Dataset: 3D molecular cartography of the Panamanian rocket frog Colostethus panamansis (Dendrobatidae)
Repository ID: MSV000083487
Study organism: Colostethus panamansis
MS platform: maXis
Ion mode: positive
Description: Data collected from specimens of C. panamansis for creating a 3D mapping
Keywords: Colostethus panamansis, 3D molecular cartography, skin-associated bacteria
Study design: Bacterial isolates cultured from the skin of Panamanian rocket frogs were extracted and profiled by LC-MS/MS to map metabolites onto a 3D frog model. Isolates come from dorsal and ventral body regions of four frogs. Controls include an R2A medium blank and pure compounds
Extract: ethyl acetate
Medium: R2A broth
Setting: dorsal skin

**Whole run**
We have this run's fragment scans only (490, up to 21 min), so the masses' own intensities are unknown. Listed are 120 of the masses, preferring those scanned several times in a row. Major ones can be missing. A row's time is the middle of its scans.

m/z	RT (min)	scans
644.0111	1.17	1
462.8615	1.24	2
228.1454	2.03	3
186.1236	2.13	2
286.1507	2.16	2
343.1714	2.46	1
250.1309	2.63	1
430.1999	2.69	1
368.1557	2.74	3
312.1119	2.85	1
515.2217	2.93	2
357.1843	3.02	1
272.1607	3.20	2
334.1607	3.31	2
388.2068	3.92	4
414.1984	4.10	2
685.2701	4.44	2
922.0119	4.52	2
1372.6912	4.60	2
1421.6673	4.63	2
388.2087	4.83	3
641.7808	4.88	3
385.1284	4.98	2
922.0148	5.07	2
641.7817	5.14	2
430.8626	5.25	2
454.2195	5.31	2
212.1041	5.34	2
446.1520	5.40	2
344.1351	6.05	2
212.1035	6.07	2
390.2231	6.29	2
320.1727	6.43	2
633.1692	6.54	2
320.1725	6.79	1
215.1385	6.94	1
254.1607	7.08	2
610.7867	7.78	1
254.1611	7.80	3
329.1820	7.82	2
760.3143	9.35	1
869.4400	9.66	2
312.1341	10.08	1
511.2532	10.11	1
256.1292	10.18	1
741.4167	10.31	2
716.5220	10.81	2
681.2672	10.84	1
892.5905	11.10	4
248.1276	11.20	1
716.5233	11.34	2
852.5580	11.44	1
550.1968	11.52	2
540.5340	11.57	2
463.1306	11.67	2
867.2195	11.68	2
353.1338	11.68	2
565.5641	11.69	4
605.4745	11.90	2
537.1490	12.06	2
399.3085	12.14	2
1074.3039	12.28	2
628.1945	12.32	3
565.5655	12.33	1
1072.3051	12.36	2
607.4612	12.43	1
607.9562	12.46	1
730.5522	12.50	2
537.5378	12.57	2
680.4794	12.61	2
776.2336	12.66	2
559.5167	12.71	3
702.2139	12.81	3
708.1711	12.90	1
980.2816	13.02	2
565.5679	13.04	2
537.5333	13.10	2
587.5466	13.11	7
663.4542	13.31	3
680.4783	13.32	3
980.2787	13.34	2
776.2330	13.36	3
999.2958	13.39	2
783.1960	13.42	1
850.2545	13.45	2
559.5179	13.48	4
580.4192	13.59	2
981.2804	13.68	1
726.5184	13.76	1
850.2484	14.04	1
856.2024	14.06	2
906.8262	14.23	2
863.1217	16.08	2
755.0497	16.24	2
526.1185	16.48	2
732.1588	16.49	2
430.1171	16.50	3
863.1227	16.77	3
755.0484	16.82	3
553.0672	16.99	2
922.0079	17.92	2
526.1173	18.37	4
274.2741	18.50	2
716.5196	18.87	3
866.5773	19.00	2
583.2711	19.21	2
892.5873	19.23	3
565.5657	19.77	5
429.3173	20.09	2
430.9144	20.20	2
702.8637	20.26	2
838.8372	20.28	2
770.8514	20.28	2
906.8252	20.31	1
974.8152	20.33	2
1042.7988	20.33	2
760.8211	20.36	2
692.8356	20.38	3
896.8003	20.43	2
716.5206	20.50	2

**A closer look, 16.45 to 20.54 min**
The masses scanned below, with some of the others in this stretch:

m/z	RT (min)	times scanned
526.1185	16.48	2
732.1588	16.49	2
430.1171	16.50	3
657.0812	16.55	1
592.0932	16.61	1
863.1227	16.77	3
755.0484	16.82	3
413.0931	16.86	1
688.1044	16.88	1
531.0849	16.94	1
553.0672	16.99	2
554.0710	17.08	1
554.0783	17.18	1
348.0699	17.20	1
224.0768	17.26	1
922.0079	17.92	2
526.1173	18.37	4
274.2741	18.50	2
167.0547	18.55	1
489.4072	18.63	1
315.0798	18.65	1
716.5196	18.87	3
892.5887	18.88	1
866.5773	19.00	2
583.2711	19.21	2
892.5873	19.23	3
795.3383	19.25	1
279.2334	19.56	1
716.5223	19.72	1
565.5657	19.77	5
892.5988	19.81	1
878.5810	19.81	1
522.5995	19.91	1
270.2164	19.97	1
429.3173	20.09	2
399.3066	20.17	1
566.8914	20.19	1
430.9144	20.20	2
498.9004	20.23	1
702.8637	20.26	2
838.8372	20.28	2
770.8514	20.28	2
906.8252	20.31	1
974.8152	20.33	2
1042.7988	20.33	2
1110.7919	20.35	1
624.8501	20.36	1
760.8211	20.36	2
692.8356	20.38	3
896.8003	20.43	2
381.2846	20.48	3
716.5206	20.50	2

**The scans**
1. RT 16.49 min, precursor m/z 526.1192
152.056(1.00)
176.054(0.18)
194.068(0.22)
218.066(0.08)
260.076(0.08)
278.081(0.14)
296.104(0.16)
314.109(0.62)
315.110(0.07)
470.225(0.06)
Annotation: C16H25N5O13P+; most likely C16H24N5O13P as [M+H]+. No structure assigned. (p = 0.81) Likely class: Purine nucleotides.

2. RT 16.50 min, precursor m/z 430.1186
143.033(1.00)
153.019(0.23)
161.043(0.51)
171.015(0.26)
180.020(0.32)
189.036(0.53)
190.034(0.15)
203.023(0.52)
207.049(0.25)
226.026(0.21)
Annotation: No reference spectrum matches. No formula scored well.

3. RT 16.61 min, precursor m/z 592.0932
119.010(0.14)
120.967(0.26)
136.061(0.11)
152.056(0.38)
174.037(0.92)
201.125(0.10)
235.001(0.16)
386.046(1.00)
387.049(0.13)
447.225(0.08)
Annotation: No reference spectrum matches. Formula candidates: C17H28N3O16P2+ 0.31.

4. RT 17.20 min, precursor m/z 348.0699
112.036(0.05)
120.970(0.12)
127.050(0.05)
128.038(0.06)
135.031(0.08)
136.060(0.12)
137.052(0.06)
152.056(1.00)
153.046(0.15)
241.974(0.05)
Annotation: Composition C10H15N5O7P+; not identified further.

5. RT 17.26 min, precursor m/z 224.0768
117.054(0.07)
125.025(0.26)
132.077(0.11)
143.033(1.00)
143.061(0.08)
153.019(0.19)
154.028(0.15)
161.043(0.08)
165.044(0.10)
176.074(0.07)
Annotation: Composition C7H14NO7+; not identified further. (p = 0.91).
Annotated peaks: 117.054 C5H9O3+ (C2H5NO4 lost); 125.025 C6H5O3+; 143.033 C6H7O4+; 153.019 C7H5O4+; 161.043 C6H9O5+ (CH5NO2 lost)

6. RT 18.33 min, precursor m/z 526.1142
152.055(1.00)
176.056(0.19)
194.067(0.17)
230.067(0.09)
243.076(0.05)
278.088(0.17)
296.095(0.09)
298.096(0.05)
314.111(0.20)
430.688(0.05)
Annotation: C16H25N5O13P+; most likely C16H24N5O13P as [M+H]+. No structure assigned. (p = 0.80) Likely class: Purine nucleotides.

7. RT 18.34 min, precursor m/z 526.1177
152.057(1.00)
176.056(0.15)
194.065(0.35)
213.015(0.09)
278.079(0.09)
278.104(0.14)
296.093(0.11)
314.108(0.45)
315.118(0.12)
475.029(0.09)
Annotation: C16H25N5O13P+; most likely C16H24N5O13P as [M+H]+. No structure assigned. (p = 0.78) Likely class: Purine nucleotides. A better scan would help confirm this.

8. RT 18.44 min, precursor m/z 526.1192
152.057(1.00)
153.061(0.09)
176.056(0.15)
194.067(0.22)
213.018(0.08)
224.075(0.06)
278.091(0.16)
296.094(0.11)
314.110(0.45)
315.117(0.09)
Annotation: C16H25N5O13P+; most likely C16H24N5O13P as [M+H]+. No structure assigned. (p = 0.80) Likely class: Purine nucleotides.

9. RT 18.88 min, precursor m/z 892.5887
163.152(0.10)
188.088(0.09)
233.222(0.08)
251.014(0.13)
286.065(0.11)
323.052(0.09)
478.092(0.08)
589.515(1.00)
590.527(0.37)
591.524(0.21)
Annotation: Ion formula probably C46H87NO13P+. A better scan would help confirm this. (p = 0.70).
Annotated peaks: 590.527 C34H73NO4P+

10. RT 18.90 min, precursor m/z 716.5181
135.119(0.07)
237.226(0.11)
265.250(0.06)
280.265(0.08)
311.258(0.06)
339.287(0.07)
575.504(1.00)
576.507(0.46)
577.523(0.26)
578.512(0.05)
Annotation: C39H75NO8P+; most likely C39H74NO8P as [M+H]+. No structure assigned. (p = 0.92). Likely class: Glycerophospholipids.
Annotated peaks: 135.119 C10H15+; 265.250 C18H33O+; 280.265 C18H34NO+; 311.258 C19H35O3+; 339.287 C21H39O3+; 575.504 C37H67O4+ (C2H8NO4P lost); 577.523 C37H69O4+ (C2H6NO4P lost)

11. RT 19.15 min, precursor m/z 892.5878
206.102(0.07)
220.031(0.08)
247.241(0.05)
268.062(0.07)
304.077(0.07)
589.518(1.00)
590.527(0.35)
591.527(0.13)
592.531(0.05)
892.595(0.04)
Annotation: Ion formula probably C46H87NO13P+. A better scan would help confirm this. (p = 0.82).
Annotated peaks: 206.102 C8H16NO5+; 247.241 C18H31+; 268.062 C15H10NO4+; 589.518 C38H69O4+; 590.527 C34H73NO4P+; 892.595 C46H87NO13P+ (precursor)

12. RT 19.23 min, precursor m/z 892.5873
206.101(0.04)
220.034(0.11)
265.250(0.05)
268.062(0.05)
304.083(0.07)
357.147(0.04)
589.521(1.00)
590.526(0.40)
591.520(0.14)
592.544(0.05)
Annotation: Ion formula probably C46H87NO13P+. (p = 0.69).
Annotated peaks: 206.101 C8H16NO5+; 265.250 C18H33O+; 268.062 C15H10NO4+; 304.083 C15H14NO6+; 589.521 C38H69O4+; 592.544 C34H75NO4P+

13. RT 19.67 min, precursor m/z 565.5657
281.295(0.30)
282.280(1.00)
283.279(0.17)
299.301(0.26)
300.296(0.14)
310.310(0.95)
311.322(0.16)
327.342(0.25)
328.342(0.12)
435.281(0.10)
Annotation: Ion formula probably C36H73N2O2+. (p = 0.57).
Possible structures for C36H72N2O2 [M+H]+ (probability): N-[2-(hexadecanoylamino)ethyl]octadecanamide, CCCCCCCCCCCCCCCCCC(=O)NCCNC(=O)CCCCCCCCCCCCCCC 0.29; N-[4-(hexadecanoylamino)butyl]hexadecanamide, CCCCCCCCCCCCCCCC(=O)NCCCCNC(=O)CCCCCCCCCCCCCCC 0.06; other 0.65
Annotated peaks: 281.295 C18H37N2+; 282.280 C18H36NO+; 310.310 C20H40NO+

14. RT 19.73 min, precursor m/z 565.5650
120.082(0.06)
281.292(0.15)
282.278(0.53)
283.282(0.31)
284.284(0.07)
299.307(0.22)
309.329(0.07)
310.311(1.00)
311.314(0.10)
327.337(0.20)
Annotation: Ion formula probably C36H73N2O2+. (p = 0.57).
Possible structures for C36H72N2O2 [M+H]+ (probability): N-[2-(hexadecanoylamino)ethyl]octadecanamide, CCCCCCCCCCCCCCCCCC(=O)NCCNC(=O)CCCCCCCCCCCCCCC 0.29; N-[4-(hexadecanoylamino)butyl]hexadecanamide, CCCCCCCCCCCCCCCC(=O)NCCCCNC(=O)CCCCCCCCCCCCCCC 0.05; other 0.66
Annotated peaks: 120.082 C8H10N+; 281.292 C18H37N2+; 282.278 C18H36NO+; 299.307 C18H39N2O+; 309.329 C20H41N2+; 310.311 C20H40NO+; 327.337 C20H43N2O+

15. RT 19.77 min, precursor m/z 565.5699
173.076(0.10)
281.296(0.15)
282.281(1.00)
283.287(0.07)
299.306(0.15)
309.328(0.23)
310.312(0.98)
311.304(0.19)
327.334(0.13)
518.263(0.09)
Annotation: Tentatively N-[2-(hexadecanoylamino)ethyl]octadecanamide, CCCCCCCCCCCCCCCCCC(=O)NCCNC(=O)CCCCCCCCCCCCCCC or a related isomer (C36H72N2O2, [M+H]+). A better scan would help confirm this. (p = 0.69).
Annotated peaks: 281.296 C18H37N2+; 282.281 C18H36NO+; 299.306 C18H39N2O+; 309.328 C20H41N2+; 310.312 C20H40NO+; 311.304 C19H39N2O+; 327.334 C20H43N2O+

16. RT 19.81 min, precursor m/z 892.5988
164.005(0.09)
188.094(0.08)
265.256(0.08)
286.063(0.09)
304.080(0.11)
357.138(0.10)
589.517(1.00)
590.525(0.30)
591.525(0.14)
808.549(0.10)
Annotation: Ion formula probably C46H87NO13P+. A better scan would help confirm this. (p = 0.67).
Annotated peaks: 188.094 C8H14NO4+; 590.525 C34H73NO4P+

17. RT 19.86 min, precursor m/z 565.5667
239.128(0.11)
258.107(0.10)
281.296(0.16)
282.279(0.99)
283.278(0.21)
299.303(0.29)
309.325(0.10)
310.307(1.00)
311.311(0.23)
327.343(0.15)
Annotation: Ion formula probably C36H73N2O2+. (p = 0.57).
Possible structures for C36H72N2O2 [M+H]+ (probability): N-[2-(hexadecanoylamino)ethyl]octadecanamide, CCCCCCCCCCCCCCCCCC(=O)NCCNC(=O)CCCCCCCCCCCCCCC 0.37; N-[4-(hexadecanoylamino)butyl]hexadecanamide, CCCCCCCCCCCCCCCC(=O)NCCCCNC(=O)CCCCCCCCCCCCCCC 0.06; other 0.57
Annotated peaks: 281.296 C18H37N2+; 282.279 C18H36NO+; 283.278 C17H35N2O+; 299.303 C18H39N2O+; 309.325 C20H41N2+; 310.307 C20H40NO+

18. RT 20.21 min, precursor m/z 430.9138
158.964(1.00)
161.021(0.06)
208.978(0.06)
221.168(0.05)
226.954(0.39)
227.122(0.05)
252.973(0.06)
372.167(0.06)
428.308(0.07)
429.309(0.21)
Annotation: Reads as salt cluster ion. A better scan would help confirm this. (p = 0.74)

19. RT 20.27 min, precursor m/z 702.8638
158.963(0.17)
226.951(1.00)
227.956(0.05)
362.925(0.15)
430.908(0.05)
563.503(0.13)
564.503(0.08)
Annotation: Reads as salt cluster ion. (p = 0.82)

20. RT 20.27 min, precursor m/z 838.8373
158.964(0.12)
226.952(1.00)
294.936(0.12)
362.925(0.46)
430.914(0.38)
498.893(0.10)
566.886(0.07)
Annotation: Reads as salt cluster ion. (p = 0.89)

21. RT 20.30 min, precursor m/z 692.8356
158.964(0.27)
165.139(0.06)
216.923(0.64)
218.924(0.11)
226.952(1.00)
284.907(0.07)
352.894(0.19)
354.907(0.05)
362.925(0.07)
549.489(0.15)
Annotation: Reads as inorganic or metal-containing ion. (p = 0.80)

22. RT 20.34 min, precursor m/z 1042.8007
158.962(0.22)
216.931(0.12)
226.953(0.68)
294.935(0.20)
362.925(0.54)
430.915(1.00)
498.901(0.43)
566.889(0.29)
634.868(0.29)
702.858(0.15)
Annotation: Reads as salt cluster ion. (p = 0.95)

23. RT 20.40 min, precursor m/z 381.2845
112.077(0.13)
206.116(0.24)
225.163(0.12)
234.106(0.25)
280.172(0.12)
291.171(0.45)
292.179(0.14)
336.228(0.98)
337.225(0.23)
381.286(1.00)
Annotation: C20H37N4O3+; most likely C20H36N4O3 as [M+H]+. No structure assigned. (p = 0.79).
Annotated peaks: 112.077 C6H10NO+; 225.163 C17H21+; 336.228 C18H30N3O3+ (C2H7N lost); 337.225 C17H29N4O3+ (C3H8 lost); 381.286 C20H37N4O3+ (precursor)

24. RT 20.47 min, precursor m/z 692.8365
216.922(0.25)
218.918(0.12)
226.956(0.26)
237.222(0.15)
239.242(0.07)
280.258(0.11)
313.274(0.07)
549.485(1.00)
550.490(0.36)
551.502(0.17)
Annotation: Reads as inorganic or metal-containing ion. A better scan would help confirm this. (p = 0.67)

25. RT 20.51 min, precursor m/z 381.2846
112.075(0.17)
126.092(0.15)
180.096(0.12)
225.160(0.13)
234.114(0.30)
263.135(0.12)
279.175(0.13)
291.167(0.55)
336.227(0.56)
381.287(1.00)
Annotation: C20H37N4O3+; most likely C20H36N4O3 as [M+H]+. No structure assigned.

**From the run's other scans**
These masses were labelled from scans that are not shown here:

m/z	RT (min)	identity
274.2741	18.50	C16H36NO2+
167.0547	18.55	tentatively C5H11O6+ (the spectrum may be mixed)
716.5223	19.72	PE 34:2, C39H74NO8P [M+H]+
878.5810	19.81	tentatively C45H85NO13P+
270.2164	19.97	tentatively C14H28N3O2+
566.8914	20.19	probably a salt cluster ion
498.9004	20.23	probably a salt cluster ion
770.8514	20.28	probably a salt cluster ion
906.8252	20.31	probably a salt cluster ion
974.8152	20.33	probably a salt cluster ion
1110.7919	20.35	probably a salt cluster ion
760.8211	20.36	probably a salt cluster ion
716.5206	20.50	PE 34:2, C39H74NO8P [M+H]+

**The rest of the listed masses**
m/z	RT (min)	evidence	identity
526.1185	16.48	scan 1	probably C16H24N5O13P [M+H]+
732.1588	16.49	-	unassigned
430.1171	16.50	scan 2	unassigned
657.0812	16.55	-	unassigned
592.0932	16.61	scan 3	unassigned
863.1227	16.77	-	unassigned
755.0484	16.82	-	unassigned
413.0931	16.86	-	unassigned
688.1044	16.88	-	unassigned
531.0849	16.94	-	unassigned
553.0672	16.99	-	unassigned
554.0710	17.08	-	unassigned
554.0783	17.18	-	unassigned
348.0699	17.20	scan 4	probably C10H15N5O7P+
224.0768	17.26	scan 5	C7H14NO7+
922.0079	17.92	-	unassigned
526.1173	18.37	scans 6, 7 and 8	probably C16H24N5O13P [M+H]+
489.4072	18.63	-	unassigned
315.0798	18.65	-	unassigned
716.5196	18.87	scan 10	probably C39H74NO8P [M+H]+
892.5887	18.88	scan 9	tentatively C46H87NO13P+
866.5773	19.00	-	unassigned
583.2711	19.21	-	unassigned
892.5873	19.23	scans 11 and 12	tentatively C46H87NO13P+
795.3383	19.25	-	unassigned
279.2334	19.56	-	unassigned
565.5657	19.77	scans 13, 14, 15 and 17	tentatively N-[2-(hexadecanoylamino)ethyl]octadecanamide or an isomer, C36H72N2O2 [M+H]+, usually a lab contaminant
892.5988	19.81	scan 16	tentatively C46H87NO13P+
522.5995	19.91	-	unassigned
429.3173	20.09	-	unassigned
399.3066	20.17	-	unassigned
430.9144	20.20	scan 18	probably a salt cluster ion
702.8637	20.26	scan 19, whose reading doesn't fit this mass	unassigned
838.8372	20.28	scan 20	probably a salt cluster ion
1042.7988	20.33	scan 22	probably a salt cluster ion
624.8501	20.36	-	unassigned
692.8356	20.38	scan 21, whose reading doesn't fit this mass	unassigned
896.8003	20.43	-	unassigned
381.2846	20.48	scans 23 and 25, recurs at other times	probably C20H36N4O3 [M+H]+ (perhaps background, or a peak's tail)